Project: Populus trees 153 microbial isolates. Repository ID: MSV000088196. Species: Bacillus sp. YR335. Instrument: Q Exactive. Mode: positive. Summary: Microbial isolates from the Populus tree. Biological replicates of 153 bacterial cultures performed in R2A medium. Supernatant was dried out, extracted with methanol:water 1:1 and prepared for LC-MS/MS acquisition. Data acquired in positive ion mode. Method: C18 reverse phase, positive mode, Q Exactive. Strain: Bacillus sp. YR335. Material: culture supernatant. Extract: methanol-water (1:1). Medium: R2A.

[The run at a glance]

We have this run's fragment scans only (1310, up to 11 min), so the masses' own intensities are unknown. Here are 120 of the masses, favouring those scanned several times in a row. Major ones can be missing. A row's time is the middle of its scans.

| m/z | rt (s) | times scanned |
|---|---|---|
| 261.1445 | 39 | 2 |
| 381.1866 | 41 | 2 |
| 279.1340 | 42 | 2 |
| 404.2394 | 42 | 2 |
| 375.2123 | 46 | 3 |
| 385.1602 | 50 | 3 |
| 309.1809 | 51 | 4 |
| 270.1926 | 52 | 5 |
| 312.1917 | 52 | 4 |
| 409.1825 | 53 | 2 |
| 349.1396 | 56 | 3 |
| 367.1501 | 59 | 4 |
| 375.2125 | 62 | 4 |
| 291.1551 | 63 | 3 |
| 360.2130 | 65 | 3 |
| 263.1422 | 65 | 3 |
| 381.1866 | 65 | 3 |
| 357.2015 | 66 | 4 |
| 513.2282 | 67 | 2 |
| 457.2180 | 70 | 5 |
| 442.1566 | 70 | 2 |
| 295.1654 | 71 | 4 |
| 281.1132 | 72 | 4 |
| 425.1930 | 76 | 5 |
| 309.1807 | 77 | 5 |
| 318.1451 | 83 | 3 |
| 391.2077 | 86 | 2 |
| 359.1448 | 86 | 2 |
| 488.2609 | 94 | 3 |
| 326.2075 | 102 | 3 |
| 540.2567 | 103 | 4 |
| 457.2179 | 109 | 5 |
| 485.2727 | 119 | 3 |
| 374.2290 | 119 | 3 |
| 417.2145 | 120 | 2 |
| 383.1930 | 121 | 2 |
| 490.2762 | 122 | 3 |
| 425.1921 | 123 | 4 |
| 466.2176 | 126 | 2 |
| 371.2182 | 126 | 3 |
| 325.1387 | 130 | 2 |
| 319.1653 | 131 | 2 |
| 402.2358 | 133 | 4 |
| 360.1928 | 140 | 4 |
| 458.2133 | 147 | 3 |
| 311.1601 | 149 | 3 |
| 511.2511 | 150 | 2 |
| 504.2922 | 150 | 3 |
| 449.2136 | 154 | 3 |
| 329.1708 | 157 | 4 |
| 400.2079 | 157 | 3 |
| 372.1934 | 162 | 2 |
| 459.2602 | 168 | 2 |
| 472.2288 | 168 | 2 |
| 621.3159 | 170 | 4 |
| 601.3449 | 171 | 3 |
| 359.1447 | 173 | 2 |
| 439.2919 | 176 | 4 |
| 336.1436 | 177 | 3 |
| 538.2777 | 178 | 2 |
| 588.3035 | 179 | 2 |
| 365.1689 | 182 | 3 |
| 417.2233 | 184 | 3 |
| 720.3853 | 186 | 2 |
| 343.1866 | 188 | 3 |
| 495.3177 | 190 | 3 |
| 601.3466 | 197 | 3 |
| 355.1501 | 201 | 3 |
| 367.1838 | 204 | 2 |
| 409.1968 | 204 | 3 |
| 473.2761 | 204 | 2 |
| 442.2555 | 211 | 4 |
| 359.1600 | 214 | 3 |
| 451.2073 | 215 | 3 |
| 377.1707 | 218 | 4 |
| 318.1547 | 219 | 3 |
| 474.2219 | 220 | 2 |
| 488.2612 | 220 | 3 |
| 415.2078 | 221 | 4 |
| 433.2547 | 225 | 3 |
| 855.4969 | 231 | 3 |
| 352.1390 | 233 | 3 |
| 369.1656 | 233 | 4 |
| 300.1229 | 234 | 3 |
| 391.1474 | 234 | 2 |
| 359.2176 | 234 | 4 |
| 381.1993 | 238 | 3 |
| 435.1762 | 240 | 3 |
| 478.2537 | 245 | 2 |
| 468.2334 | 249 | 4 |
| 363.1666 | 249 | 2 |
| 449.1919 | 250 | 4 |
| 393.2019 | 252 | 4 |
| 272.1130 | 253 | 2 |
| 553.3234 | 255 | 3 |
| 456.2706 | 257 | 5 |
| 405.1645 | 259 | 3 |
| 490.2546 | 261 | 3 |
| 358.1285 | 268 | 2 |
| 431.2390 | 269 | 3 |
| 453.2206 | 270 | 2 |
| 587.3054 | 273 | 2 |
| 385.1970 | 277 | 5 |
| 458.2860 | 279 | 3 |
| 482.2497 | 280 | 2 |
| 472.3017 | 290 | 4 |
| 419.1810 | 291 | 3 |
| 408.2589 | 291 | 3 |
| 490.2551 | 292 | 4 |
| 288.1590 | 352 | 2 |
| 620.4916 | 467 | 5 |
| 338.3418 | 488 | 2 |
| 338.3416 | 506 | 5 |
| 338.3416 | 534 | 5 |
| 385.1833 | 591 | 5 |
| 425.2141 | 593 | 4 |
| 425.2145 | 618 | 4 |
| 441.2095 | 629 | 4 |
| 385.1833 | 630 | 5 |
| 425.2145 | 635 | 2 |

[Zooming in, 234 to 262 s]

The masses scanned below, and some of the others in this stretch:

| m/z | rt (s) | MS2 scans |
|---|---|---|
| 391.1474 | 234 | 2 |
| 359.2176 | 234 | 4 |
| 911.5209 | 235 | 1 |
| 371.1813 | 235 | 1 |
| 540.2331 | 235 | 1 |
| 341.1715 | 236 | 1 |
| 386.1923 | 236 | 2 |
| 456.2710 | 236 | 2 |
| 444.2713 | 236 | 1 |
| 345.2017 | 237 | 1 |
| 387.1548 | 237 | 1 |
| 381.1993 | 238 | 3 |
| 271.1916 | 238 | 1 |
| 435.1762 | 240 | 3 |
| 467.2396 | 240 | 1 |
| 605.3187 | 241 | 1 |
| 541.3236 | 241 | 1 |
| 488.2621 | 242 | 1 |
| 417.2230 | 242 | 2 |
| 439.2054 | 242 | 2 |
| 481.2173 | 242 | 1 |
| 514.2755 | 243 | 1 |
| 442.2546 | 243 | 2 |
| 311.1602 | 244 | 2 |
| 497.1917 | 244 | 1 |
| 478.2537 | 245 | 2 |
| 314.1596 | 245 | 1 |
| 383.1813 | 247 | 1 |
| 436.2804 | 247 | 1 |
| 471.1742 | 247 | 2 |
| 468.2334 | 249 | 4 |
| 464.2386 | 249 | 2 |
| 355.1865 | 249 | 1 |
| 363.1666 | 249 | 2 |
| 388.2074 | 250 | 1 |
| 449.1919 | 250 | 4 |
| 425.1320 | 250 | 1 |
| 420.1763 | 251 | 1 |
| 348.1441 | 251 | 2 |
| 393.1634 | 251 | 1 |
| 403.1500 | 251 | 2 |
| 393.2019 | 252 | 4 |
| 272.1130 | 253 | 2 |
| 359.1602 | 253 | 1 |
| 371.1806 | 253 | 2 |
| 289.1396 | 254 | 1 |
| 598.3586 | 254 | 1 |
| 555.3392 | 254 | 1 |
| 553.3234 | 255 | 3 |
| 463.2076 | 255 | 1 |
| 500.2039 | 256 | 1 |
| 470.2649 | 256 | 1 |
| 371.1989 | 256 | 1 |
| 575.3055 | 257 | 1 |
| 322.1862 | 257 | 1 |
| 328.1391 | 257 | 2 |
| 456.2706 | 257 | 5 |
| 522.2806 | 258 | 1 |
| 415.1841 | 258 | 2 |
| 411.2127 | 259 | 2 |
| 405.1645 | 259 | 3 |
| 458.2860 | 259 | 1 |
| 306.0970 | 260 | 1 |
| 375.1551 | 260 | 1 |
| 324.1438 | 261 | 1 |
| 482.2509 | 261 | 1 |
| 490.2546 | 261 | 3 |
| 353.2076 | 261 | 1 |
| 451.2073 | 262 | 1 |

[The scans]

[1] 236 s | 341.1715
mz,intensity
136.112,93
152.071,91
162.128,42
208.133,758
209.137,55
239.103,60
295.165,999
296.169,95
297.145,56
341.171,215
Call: Ion C16H25N2O6+, likely [M+H]+ of C16H24N2O6; structure open.
Peak assignments:
136.112 = C9H14N+
152.071 = C8H10NO2+
162.128 = C11H16N+
208.133 = C12H18NO2+
239.103 = C11H15N2O4+
295.165 = C15H23N2O4+ (CH2O2 lost)
297.145 = C14H21N2O5+ (C2H4O lost)
341.171 = C16H25N2O6+ (precursor)

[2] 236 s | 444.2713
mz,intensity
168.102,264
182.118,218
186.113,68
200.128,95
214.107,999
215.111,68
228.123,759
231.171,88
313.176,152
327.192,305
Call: Ion C21H38N3O7+, likely [M+H]+ of C21H37N3O7; structure open.
Peak assignments:
168.102 = C9H14NO2+
182.118 = C10H16NO2+
186.113 = C9H16NO3+
200.128 = C10H18NO3+
214.107 = C10H16NO4+
228.123 = C11H18NO4+
231.171 = C11H23N2O3+
313.176 = C15H25N2O5+
327.192 = C16H27N2O5+

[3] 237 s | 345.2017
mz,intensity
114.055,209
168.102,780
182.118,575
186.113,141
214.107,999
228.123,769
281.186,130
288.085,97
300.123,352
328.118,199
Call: Ion C16H29N2O6+, likely [M+H]+ of C16H28N2O6; structure open.
Peak assignments:
114.055 = C5H8NO2+
168.102 = C9H14NO2+
182.118 = C10H16NO2+
186.113 = C9H16NO3+
214.107 = C10H16NO4+
228.123 = C11H18NO4+
281.186 = C15H25N2O3+ (CH2O2 + H2O lost)

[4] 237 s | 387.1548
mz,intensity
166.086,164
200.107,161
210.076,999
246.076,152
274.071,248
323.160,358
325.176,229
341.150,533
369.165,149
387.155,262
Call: Best ion formula, uncertain: C20H23N2O6+.
Peak assignments:
166.086 = C9H12NO2+
200.107 = C13H14NO+
210.076 = C10H12NO4+
246.076 = C13H12NO4+
274.071 = C14H12NO5+
341.150 = C19H21N2O4+ (CH2O2 lost)
387.155 = C20H23N2O6+ (precursor)

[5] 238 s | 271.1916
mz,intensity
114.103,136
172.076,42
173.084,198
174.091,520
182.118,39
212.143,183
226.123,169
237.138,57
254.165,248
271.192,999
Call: Losses from the precursor: NH3 to 254.165. Fragments with one fitting formula: 114.103 C5H12N3+.

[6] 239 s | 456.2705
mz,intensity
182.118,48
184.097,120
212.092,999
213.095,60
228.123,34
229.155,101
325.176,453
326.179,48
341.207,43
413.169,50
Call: Ion C22H38N3O7+, likely [M+H]+ of C22H37N3O7; structure open.
Peak assignments:
182.118 = C10H16NO2+
184.097 = C9H14NO3+
212.092 = C10H14NO4+
229.155 = C11H21N2O3+
325.176 = C16H25N2O5+
341.207 = C17H29N2O5+

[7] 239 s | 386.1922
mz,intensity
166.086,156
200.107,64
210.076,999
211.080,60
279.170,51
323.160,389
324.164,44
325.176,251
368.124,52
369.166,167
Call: Composition C17H28N3O7+; not identified further.
Peak assignments:
166.086 = C9H12NO2+
200.107 = C13H14NO+
210.076 = C10H12NO4+
279.170 = C15H23N2O3+
323.160 = C16H23N2O5+ (CH5NO2 lost)
325.176 = C16H25N2O5+ (CH3NO2 lost)
369.166 = C17H25N2O7+ (NH3 lost)

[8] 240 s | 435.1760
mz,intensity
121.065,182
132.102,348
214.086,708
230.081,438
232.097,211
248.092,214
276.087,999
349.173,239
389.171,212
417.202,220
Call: Ion C21H27N2O8+, likely [M+H]+ of C21H26N2O8; structure open.
Peak assignments:
121.065 = C8H9O+
132.102 = C6H14NO2+
214.086 = C13H12NO2+
230.081 = C13H12NO3+
232.097 = C13H14NO3+
248.092 = C13H14NO4+
276.087 = C14H14NO5+
389.171 = C20H25N2O6+ (CH2O2 lost)

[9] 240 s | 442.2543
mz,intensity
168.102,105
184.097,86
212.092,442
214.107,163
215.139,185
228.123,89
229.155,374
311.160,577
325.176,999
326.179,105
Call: Ion C21H36N3O7+, likely [M+H]+ of C21H35N3O7; structure open.
Peak assignments:
168.102 = C9H14NO2+
184.097 = C9H14NO3+
212.092 = C10H14NO4+
214.107 = C10H16NO4+
215.139 = C10H19N2O3+
228.123 = C11H18NO4+
229.155 = C11H21N2O3+
311.160 = C15H23N2O5+
325.176 = C16H25N2O5+

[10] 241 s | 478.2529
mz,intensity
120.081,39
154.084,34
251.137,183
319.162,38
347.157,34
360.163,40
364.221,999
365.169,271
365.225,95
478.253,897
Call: Ion C22H37N3NaO7+, likely [M+Na]+ of C22H37N3O7; structure open.
Peak assignments:
251.137 = C11H20N2NaO3+
364.221 = C17H31N3NaO4+
365.169 = C16H26N2NaO6+
478.253 = C22H37N3NaO7+ (precursor)

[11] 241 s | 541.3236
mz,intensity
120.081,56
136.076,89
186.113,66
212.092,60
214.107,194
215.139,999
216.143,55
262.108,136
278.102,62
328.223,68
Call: Ion C26H45N4O8+, likely [M+H]+ of C26H44N4O8; structure open.
Peak assignments:
136.076 = C8H10NO+
186.113 = C9H16NO3+
212.092 = C10H14NO4+
214.107 = C10H16NO4+
215.139 = C10H19N2O3+
262.108 = C14H16NO4+
278.102 = C14H16NO5+
328.223 = C16H30N3O4+

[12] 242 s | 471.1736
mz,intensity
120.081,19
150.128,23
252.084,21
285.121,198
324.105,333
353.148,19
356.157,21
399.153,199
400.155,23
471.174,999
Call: Ion C22H28N2NaO8+, likely [M+Na]+ of C22H28N2O8; structure open.
Peak assignments:
150.128 = C10H16N+
252.084 = C10H15NNaO5+
285.121 = C14H18N2NaO3+
324.105 = C13H19NNaO7+
353.148 = C18H22N2NaO4+
399.153 = C19H24N2NaO6+ (C3H4O2 lost)
471.174 = C22H28N2NaO8+ (precursor)

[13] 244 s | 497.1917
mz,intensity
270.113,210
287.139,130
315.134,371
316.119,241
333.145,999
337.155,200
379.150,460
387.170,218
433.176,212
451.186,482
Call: Composition C26H29N2O8+; not identified further.
Peak assignments:
270.113 = C16H16NO3+
287.139 = C16H19N2O3+
315.134 = C17H19N2O4+
316.119 = C17H18NO5+
333.145 = C17H21N2O5+
337.155 = C20H21N2O3+
379.150 = C18H23N2O7+
387.170 = C24H23N2O3+
433.176 = C25H25N2O5+ (CH2O2 + H2O lost)
451.186 = C25H27N2O6+ (CH2O2 lost)

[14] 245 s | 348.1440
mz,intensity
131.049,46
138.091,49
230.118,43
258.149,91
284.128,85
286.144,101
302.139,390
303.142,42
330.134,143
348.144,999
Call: Composition C18H22NO6+; not identified further.
Peak assignments:
131.049 = C9H7O+
138.091 = C8H12NO+
230.118 = C14H16NO2+
258.149 = C16H20NO2+ (C2H2O4 lost)
284.128 = C17H18NO3+ (CH2O2 + H2O lost)
286.144 = C17H20NO3+ (CH2O3 lost)
302.139 = C17H20NO4+ (CH2O2 lost)
330.134 = C18H20NO5+ (H2O lost)
348.144 = C18H22NO6+ (precursor)

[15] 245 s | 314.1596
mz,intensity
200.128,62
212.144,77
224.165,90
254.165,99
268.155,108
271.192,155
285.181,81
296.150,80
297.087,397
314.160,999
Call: Composition C15H24NO6+; not identified further. This scan alone may not settle the call.

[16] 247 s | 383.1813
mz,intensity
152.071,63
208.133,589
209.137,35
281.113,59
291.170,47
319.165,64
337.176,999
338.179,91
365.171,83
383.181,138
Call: Best formula C18H26N2O7 as [M+H]+; not identified further.
Peak assignments:
152.071 = C8H10NO2+
208.133 = C12H18NO2+
281.113 = C13H17N2O5+
291.170 = C16H23N2O3+ (C2H4O4 lost)
319.165 = C17H23N2O4+ (CH2O2 + H2O lost)
337.176 = C17H25N2O5+ (CH2O2 lost)
365.171 = C18H25N2O6+ (H2O lost)
383.181 = C18H27N2O7+ (precursor)

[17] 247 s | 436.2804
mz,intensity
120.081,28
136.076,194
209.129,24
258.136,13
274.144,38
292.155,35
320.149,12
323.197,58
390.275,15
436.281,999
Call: Best ion formula, uncertain: C23H38N3O5+.
Peak assignments:
136.076 = C8H10NO+
209.129 = C11H17N2O2+
274.144 = C16H20NO3+
292.155 = C16H22NO4+
320.149 = C17H22NO5+
323.197 = C17H27N2O4+
390.275 = C22H36N3O3+ (CH2O2 lost)
436.281 = C23H38N3O5+ (precursor)

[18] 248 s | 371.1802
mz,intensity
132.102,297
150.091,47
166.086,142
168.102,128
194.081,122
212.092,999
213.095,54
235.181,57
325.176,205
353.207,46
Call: Ion C17H27N2O7+, likely [M+H]+ of C17H26N2O7; structure open.
Peak assignments:
132.102 = C6H14NO2+
150.091 = C9H12NO+
166.086 = C9H12NO2+
168.102 = C9H14NO2+
194.081 = C10H12NO3+
212.092 = C10H14NO4+
235.181 = C14H23N2O+
325.176 = C16H25N2O5+ (CH2O2 lost)

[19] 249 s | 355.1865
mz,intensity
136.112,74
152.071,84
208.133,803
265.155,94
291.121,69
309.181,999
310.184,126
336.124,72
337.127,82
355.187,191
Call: Composition C17H27N2O6+; not identified further.
Peak assignments:
136.112 = C9H14N+
152.071 = C8H10NO2+
208.133 = C12H18NO2+
265.155 = C14H21N2O3+ (C3H6O3 lost)
309.181 = C16H25N2O4+ (CH2O2 lost)
355.187 = C17H27N2O6+ (precursor)

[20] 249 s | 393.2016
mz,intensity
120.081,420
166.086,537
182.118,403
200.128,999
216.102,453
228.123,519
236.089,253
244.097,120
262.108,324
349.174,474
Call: Ion C20H29N2O6+, likely [M+H]+ of C20H28N2O6; structure open.
Peak assignments:
166.086 = C9H12NO2+
182.118 = C10H16NO2+
200.128 = C10H18NO3+
216.102 = C13H14NO2+
228.123 = C11H18NO4+
244.097 = C14H14NO3+
262.108 = C14H16NO4+

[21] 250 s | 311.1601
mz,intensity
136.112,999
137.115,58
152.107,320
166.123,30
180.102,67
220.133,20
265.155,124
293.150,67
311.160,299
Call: Best ion formula, uncertain: C15H23N2O5+. May be an in-source fragment.
Peak assignments:
136.112 = C9H14N+
152.107 = C9H14NO+
180.102 = C10H14NO2+
265.155 = C14H21N2O3+ (CH2O2 lost)
293.150 = C15H21N2O4+ (H2O lost)
311.160 = C15H23N2O5+ (precursor)

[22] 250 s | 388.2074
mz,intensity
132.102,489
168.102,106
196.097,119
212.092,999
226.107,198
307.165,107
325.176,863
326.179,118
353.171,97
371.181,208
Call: Comes out with scan 18, and together they fit one molecule, C17H26N2O7, as [M+H]+ there and [M+NH4]+ here. The ion is then C17H30N3O7+.
Peak assignments:
132.102 = C6H14NO2+
168.102 = C9H14NO2+
196.097 = C10H14NO3+
212.092 = C10H14NO4+
226.107 = C11H16NO4+
307.165 = C16H23N2O4+
325.176 = C16H25N2O5+ (CH5NO2 lost)
353.171 = C17H25N2O6+ (H2O + NH3 lost)
371.181 = C17H27N2O7+ (NH3 lost)

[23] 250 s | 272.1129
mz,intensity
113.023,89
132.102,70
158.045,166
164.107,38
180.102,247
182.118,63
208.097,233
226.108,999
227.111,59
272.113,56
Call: Composition C12H18NO6+; not identified further.
Peak assignments:
113.023 = C5H5O3+
132.102 = C6H14NO2+
158.045 = C6H8NO4+
180.102 = C10H14NO2+ (C2H4O4 lost)
182.118 = C10H16NO2+ (C2H2O4 lost)
208.097 = C11H14NO3+ (CH2O2 + H2O lost)
226.108 = C11H16NO4+ (CH2O2 lost)
272.113 = C12H18NO6+ (precursor)

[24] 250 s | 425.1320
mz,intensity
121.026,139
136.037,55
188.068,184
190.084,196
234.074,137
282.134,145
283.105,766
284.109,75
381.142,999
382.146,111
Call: Ion C20H22N2NaO7+, likely [M+Na]+ of C20H22N2O7; structure open.
Peak assignments:
121.026 = C5H6NaO2+
136.037 = C5H7NNaO2+
188.068 = C9H11NNaO2+
190.084 = C9H13NNaO2+
234.074 = C10H13NNaO4+
282.134 = C14H20NO5+
283.105 = C14H16N2NaO3+
381.142 = C19H22N2NaO5+ (CO2 lost)

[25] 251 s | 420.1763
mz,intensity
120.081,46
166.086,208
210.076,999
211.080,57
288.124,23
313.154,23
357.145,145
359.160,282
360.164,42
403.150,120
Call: Elutes with scan 24, and the two masses fit one molecule, C20H22N2O7, as [M+Na]+ there and [M+NH4]+ here. So this ion is probably C20H26N3O7+.
Peak assignments:
166.086 = C9H12NO2+
210.076 = C10H12NO4+
357.145 = C19H21N2O5+ (CH5NO2 lost)
359.160 = C19H23N2O5+ (CH3NO2 lost)
403.150 = C20H23N2O7+ (NH3 lost)

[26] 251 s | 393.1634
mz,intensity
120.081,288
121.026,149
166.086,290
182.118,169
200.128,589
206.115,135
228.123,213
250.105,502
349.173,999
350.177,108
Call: Comes out with scan 18, and together they fit one molecule, C17H26N2O7, as [M+H]+ there and [M+Na]+ here. That would make the ion C17H26N2NaO7+.
Peak assignments:
121.026 = C5H6NaO2+
166.086 = C9H12NO2+
182.118 = C10H16NO2+
200.128 = C10H18NO3+
206.115 = C10H17NNaO2+
228.123 = C11H18NO4+
250.105 = C11H17NNaO4+
349.173 = C16H26N2NaO5+ (CO2 lost)

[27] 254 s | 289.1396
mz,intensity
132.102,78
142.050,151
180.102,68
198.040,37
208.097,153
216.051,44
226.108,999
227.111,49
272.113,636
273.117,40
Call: Composition C12H21N2O6+; not identified further.
Peak assignments:
132.102 = C6H14NO2+
142.050 = C6H8NO3+
180.102 = C10H14NO2+
208.097 = C11H14NO3+
216.051 = C8H10NO6+ (C4H11N lost)
226.108 = C11H16NO4+ (CH5NO2 lost)
272.113 = C12H18NO6+ (NH3 lost)

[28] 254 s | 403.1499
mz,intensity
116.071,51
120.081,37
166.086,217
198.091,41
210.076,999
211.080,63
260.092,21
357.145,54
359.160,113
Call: Appears at about the same time as scan 24, and the two masses fit one molecule, C20H22N2O7, as [M+Na]+ there and [M+H]+ here. That would make the ion C20H23N2O7+.
Peak assignments:
116.071 = C5H10NO2+
166.086 = C9H12NO2+
198.091 = C13H12NO+
210.076 = C10H12NO4+
357.145 = C19H21N2O5+ (CH2O2 lost)
359.160 = C19H23N2O5+ (CO2 lost)

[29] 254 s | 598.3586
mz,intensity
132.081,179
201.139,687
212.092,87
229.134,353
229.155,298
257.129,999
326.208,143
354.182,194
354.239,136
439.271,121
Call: Ion C32H48N5O6+, likely [M+H]+ of C32H47N5O6; structure open.
Peak assignments:
132.081 = C9H10N+
201.139 = C13H17N2+
212.092 = C10H14NO4+
229.134 = C14H17N2O+
229.155 = C11H21N2O3+
257.129 = C15H17N2O2+
326.208 = C16H28N3O4+
354.182 = C20H24N3O3+
354.239 = C18H32N3O4+
439.271 = C25H35N4O3+

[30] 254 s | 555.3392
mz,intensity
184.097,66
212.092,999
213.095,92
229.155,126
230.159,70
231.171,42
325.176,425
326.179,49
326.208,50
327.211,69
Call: Ion C27H47N4O8+, likely [M+H]+ of C27H46N4O8; structure open.
Peak assignments:
184.097 = C9H14NO3+
212.092 = C10H14NO4+
229.155 = C11H21N2O3+
231.171 = C11H23N2O3+
325.176 = C16H25N2O5+
326.208 = C16H28N3O4+

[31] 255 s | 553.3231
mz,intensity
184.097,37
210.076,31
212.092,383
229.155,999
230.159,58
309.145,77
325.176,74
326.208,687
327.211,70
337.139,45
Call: Ion C27H45N4O8+, likely [M+H]+ of C27H44N4O8; structure open.
Peak assignments:
212.092 = C10H14NO4+
229.155 = C11H21N2O3+
309.145 = C15H21N2O5+
325.176 = C16H25N2O5+
326.208 = C16H28N3O4+
337.139 = C16H21N2O6+

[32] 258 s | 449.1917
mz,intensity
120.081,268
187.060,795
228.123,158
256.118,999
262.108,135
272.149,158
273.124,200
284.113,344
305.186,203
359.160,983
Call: This mass peaks at the same time as that of scan 12, and together they fit one molecule, C22H28N2O8, as [M+Na]+ there and [M+H]+ here. That would make the ion C22H29N2O8+.
Peak assignments:
187.060 = C8H11O5+
228.123 = C11H18NO4+
256.118 = C12H18NO5+
262.108 = C14H16NO4+
272.149 = C13H22NO5+
273.124 = C15H17N2O3+
284.113 = C13H18NO6+
305.186 = C17H25N2O3+
359.160 = C19H23N2O5+ (C3H6O3 lost)

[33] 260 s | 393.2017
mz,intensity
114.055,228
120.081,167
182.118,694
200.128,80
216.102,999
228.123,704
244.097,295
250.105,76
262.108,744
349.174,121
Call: Ion C20H29N2O6+, likely [M+H]+ of C20H28N2O6; structure open.
Peak assignments:
114.055 = C5H8NO2+
182.118 = C10H16NO2+
200.128 = C10H18NO3+
216.102 = C13H14NO2+
228.123 = C11H18NO4+
244.097 = C14H14NO3+
262.108 = C14H16NO4+

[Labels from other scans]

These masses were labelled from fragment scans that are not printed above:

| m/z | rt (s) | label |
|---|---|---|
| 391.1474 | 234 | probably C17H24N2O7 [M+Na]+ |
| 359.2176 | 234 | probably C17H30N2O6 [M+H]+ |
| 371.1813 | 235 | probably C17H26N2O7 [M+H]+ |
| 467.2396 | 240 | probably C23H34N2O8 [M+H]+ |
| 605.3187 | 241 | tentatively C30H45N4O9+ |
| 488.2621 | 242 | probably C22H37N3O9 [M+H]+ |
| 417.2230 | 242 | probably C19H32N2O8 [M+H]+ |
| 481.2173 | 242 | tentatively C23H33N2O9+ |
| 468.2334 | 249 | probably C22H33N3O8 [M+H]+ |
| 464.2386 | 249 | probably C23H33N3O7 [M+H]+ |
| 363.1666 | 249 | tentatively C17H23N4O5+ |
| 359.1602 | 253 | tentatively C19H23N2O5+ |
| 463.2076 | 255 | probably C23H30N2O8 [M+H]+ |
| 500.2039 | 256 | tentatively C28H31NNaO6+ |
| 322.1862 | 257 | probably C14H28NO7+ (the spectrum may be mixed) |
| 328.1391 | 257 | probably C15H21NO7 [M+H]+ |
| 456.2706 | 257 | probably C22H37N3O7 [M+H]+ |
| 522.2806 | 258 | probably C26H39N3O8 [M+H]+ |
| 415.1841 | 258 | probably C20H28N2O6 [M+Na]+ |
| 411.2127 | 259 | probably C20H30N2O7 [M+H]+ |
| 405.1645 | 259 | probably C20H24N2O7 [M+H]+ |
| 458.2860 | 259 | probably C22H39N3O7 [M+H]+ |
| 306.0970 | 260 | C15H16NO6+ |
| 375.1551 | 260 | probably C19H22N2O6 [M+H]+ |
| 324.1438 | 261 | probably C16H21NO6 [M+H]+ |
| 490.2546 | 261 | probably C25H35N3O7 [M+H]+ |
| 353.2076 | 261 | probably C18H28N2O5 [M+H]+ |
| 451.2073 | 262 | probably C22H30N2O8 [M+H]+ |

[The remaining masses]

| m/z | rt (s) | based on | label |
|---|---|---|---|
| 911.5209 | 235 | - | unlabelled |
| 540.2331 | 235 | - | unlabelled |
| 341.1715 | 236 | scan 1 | probably C16H24N2O6 [M+H]+ |
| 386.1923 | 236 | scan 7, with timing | probably [M+NH4]+ of the molecule that gives 391.1474 (C17H24N2O7) |
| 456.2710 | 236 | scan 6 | probably C22H37N3O7 [M+H]+ |
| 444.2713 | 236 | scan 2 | probably C21H37N3O7 [M+H]+ |
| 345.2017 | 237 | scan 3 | probably C16H28N2O6 [M+H]+ |
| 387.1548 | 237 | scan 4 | tentatively C20H23N2O6+ |
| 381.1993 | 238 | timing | probably [M+Na]+ of the molecule that gives 359.2176 (C17H30N2O6) |
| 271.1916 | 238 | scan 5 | unlabelled |
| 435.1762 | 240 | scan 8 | probably C21H26N2O8 [M+H]+ |
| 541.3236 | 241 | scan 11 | probably C26H44N4O8 [M+H]+ |
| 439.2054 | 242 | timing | probably [M+Na]+ of the molecule that gives 417.2230 (C19H32N2O8) |
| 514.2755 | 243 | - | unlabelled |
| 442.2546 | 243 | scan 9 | probably C21H35N3O7 [M+H]+ |
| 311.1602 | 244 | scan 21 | tentatively C15H23N2O5+ |
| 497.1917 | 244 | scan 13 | C26H29N2O8+ |
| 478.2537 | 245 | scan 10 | probably C22H37N3O7 [M+Na]+ |
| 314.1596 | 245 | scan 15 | probably C15H24NO6+ |
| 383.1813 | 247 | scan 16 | probably C18H26N2O7 [M+H]+ |
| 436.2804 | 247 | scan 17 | tentatively C23H38N3O5+ |
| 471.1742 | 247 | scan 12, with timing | probably [M+Na]+ of the molecule that gives 449.1919 (C22H28N2O8) |
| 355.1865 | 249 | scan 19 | C17H27N2O6+ |
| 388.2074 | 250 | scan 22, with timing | probably [M+NH4]+ of the molecule that gives 371.1806 (C17H26N2O7) |
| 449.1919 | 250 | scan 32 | probably C22H28N2O8 [M+H]+ |
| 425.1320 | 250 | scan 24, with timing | probably [M+Na]+ of the molecule that gives 403.1500 (C20H22N2O7) |
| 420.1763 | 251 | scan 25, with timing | probably [M+NH4]+ of the molecule that gives 403.1500 (C20H22N2O7) |
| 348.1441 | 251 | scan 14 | C18H22NO6+ |
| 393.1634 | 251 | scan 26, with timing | probably [M+Na]+ of the molecule that gives 371.1806 (C17H26N2O7) |
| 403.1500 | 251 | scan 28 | probably C20H22N2O7 [M+H]+ |
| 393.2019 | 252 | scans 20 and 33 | probably C20H28N2O6 [M+H]+ |
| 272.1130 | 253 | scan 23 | C12H18NO6+ |
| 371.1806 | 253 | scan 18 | probably C17H26N2O7 [M+H]+ |
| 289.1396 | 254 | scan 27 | C12H21N2O6+ |
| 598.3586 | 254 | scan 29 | probably C32H47N5O6 [M+H]+ |
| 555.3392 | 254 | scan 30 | probably C27H46N4O8 [M+H]+ |
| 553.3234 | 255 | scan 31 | probably C27H44N4O8 [M+H]+ |
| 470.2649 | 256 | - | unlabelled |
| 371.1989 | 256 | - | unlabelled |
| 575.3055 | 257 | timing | probably [M+Na]+ of the molecule that gives 553.3234 (C27H44N4O8) |
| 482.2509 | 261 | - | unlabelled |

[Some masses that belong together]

- At 234 s, 2 masses probably come from one molecule, C17H24N2O7: 391.1474 [M+Na]+ and 386.1923 [M+NH4]+.
- At 234 s, 2 masses probably come from one molecule, C17H30N2O6: 359.2176 [M+H]+ and 381.1993 [M+Na]+.
- At 242 s, 2 masses probably come from one molecule, C19H32N2O8: 417.2230 [M+H]+ and 439.2054 [M+Na]+.
- At 250 s, 2 masses probably come from one molecule, C22H28N2O8: 449.1919 [M+H]+ and 471.1742 [M+Na]+.
- At 251 s, 3 masses probably come from one molecule, C20H22N2O7: 403.1500 [M+H]+, 425.1320 [M+Na]+ and 420.1763 [M+NH4]+.
- At 253 s, 3 masses probably come from one molecule, C17H26N2O7: 371.1806 [M+H]+, 393.1634 [M+Na]+ and 388.2074 [M+NH4]+.
- At 255 s, 2 masses probably come from one molecule, C27H44N4O8: 553.3234 [M+H]+ and 575.3055 [M+Na]+.